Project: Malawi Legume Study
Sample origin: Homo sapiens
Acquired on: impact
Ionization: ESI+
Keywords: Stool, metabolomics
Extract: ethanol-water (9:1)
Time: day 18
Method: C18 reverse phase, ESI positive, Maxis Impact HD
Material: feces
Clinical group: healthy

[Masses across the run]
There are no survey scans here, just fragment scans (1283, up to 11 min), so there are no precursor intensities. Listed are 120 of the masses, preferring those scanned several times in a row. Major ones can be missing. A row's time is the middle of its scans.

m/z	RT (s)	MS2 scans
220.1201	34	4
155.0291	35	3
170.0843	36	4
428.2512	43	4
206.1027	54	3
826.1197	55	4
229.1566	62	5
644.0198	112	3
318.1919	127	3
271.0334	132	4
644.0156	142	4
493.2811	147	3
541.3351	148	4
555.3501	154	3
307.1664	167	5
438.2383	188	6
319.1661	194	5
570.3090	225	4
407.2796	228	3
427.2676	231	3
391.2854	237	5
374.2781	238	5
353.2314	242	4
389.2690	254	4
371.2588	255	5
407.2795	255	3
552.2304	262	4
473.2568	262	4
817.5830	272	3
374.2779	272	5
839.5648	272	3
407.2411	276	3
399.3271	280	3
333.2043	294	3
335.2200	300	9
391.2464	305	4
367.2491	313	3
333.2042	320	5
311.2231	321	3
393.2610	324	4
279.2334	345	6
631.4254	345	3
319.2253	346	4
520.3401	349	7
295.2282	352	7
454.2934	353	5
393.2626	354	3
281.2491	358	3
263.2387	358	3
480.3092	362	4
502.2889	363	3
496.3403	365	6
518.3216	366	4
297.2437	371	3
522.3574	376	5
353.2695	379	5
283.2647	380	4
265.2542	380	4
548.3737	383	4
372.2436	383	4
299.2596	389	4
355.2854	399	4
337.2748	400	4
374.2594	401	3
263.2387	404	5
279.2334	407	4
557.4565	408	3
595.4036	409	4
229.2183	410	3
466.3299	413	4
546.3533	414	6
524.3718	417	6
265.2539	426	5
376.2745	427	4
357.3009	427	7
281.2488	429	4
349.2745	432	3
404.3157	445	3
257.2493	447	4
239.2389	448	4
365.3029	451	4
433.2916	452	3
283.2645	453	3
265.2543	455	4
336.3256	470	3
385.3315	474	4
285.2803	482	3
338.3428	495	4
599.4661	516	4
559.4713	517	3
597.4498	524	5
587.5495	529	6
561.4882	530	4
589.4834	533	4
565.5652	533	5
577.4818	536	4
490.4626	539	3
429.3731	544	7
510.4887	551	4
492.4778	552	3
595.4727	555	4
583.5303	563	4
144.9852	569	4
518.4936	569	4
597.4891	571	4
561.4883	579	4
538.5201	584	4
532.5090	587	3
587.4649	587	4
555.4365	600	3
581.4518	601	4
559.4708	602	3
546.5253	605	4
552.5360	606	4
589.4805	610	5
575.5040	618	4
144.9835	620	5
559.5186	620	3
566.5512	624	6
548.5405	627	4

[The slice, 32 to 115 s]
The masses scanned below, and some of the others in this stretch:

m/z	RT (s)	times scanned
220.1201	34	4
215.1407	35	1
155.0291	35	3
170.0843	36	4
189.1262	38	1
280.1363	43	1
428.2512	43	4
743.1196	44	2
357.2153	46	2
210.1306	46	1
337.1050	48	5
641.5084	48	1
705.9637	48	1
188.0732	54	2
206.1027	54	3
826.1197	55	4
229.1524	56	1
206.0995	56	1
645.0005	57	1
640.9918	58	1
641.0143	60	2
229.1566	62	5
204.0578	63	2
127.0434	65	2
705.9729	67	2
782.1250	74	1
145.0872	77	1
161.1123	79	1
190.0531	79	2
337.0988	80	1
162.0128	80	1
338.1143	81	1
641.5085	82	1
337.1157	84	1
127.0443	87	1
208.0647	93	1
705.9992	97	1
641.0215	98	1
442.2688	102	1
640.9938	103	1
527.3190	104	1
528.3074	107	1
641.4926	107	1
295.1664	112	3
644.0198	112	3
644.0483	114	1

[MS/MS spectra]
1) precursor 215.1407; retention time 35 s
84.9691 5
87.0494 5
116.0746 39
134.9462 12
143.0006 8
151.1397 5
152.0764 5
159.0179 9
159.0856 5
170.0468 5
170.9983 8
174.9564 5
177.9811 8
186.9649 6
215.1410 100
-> Ion formula C10H19N2O3+; adduct and structure open. A better scan would help confirm this.

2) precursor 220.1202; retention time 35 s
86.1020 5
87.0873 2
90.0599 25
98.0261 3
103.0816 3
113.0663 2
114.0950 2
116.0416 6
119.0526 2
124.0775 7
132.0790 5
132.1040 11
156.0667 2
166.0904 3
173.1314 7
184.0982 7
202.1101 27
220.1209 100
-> Precursor loses H2O to 202.1101, 2 H2O to 184.0982. No confident formula. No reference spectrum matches.

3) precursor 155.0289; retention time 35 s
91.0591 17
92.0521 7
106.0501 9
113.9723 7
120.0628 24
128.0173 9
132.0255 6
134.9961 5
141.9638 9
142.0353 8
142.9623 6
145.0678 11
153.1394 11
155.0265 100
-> Precursor loses HCN to 128.0173. No confident formula. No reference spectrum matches.

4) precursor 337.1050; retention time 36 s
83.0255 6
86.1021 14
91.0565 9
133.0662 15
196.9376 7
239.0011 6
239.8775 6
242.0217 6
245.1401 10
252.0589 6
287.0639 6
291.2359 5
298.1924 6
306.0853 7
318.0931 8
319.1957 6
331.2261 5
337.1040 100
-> Ion formula C18H18NaO5+; adduct and structure open. Another ion of the same compound would help confirm this.

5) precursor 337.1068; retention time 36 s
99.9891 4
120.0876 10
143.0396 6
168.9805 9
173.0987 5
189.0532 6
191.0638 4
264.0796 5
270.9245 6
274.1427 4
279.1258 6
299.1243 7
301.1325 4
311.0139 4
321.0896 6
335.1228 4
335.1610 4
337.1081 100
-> Best ion formula, uncertain: C18H18NaO5+. Another ion of the same compound would help confirm this.

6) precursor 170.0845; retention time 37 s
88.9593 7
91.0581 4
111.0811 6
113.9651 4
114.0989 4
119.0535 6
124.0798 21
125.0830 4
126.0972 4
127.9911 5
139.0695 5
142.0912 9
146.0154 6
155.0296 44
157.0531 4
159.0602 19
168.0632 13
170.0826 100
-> Precursor loses CH2O2 to 124.0798. No confident formula. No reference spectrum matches.

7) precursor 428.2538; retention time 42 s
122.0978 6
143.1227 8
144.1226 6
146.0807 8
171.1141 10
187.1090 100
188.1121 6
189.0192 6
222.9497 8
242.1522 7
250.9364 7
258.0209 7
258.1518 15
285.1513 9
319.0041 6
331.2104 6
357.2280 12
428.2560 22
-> No confident formula. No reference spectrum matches.

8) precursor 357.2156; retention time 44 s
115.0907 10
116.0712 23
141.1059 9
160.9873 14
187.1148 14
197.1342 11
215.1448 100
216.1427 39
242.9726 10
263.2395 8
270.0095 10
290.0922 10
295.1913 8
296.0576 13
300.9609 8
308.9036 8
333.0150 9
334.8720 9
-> No confident formula. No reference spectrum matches.

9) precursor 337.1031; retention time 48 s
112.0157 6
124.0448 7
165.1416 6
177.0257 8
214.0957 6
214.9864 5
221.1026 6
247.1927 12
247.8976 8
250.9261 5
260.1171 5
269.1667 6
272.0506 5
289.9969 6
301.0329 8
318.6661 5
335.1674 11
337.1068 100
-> Best ion formula, uncertain: C18H18NaO5+. Another ion of the same compound would help confirm this.

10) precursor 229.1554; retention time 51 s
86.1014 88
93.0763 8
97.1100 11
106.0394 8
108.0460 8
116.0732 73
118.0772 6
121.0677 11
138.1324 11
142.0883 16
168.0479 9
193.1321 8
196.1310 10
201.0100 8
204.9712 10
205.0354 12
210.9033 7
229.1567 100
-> Ion formula C11H21N2O3+; adduct and structure open. A better scan would help confirm this. Much of the strong signal is not assigned to this ion.

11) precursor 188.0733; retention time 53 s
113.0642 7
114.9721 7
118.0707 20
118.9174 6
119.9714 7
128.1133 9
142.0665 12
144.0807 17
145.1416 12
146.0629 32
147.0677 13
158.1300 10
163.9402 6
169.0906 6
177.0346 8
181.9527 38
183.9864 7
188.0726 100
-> Precursor loses C2H2O to 146.0629, CH2O2 to 142.0665. Best ion formula, uncertain: C8H14NO2S+. A better scan would help confirm this.

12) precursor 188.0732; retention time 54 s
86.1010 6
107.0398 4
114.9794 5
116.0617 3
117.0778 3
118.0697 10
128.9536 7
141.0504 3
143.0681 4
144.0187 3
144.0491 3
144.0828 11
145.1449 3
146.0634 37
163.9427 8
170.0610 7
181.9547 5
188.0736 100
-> Precursor loses C2H2O to 146.0634, CO2 to 144.0828. Likely formula C8H13NO2S ([M+H]+, ion C8H14NO2S+). A better scan would help confirm this.

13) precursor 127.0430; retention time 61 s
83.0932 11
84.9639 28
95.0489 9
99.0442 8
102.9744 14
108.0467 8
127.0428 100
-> Likely inorganic or metal-containing ion. A better scan would help confirm this.

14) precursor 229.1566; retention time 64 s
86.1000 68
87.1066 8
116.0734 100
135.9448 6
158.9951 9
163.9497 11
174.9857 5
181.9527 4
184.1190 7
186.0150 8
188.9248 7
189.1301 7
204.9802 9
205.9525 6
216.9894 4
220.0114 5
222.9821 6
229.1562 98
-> Ion formula C11H21N2O3+; adduct and structure open. A better scan would help confirm this. Much of the strong signal is not assigned to this ion.

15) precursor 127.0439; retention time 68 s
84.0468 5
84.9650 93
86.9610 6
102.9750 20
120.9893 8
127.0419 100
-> Likely inorganic or metal-containing ion.

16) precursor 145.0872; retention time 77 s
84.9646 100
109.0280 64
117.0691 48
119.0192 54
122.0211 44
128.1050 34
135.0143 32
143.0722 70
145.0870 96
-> Best ion formula, uncertain: C7H13O3+. A better scan would help confirm this.

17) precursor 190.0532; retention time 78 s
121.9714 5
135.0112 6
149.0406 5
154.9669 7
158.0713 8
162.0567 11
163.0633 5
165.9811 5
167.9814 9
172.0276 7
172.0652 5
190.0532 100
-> Best ion formula, uncertain: C7H12NO3S+. Another ion of the same compound would help confirm this.

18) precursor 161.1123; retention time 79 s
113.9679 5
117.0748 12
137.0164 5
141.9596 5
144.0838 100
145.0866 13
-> Likely formula C7H16N2S ([M+H]+, ion C7H17N2S+).

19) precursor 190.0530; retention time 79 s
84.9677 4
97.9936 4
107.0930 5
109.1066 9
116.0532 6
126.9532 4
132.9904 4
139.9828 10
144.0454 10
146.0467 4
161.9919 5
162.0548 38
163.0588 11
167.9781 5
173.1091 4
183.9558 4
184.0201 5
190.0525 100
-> Precursor loses C2H2O3 to 116.0532. Ion formula C7H12NO3S+; adduct and structure open. A better scan would help confirm this.

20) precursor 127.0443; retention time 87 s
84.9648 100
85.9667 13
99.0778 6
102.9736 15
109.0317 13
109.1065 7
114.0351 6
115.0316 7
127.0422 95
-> Likely inorganic or metal-containing ion.

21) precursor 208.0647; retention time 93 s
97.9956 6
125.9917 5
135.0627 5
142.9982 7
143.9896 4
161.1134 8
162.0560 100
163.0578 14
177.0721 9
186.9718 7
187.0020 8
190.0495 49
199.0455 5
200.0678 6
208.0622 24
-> Best ion formula, uncertain: C7H14NO4S+. A better scan would help confirm this.

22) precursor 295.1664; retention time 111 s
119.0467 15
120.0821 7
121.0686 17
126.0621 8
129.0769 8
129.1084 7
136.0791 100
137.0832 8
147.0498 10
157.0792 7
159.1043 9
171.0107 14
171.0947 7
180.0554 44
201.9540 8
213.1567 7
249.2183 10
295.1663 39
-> Likely formula C15H22N2O4 ([M+H]+, ion C15H23N2O4+). Much of the strong signal is not assigned to this ion.

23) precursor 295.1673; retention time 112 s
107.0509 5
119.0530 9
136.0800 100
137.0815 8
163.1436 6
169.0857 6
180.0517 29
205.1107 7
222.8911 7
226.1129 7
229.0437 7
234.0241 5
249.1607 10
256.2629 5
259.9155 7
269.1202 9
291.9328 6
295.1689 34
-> Precursor loses CH2O2 to 249.1607. Ion formula C15H23N2O4+; adduct and structure open. Much of the strong signal is not assigned to this ion.

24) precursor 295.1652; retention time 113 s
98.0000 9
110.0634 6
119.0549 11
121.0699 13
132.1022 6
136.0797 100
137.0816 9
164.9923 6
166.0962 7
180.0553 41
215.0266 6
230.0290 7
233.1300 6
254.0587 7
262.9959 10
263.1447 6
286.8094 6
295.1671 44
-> Assigned ions: 233.1300 C13H17N2O2+, 132.1022 C6H14NO2+. Likely formula C15H22N2O4 ([M+H]+, ion C15H23N2O4+). Much of the strong signal is not assigned to this ion.

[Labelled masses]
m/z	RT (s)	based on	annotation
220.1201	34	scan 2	no label
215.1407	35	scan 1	probably C10H19N2O3+
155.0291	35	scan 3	no label
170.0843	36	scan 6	no label
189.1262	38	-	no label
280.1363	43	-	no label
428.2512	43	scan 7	no label
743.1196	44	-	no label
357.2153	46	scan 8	no label
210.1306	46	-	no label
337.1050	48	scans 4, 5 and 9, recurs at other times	probably C18H18NaO5+ (perhaps background, or a peak's tail)
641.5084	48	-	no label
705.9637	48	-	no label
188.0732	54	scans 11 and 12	probably C8H13NO2S [M+H]+
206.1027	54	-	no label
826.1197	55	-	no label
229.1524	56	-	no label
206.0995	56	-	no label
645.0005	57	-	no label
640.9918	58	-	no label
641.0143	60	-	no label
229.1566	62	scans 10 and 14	probably C11H21N2O3+ (the spectrum may be mixed)
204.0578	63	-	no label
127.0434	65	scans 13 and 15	probably an inorganic or metal-containing ion
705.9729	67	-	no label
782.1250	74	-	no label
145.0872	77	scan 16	tentatively C7H13O3+
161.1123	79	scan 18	probably C7H16N2S [M+H]+
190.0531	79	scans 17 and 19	tentatively C7H12NO3S+
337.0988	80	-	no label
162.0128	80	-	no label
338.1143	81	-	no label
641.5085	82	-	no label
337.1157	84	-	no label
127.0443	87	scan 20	probably an inorganic or metal-containing ion
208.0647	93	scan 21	tentatively C7H14NO4S+
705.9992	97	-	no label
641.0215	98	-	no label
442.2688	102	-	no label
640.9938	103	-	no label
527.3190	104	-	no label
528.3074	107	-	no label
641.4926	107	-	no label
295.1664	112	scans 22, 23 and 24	probably C15H22N2O4 [M+H]+ (the spectrum may be mixed)
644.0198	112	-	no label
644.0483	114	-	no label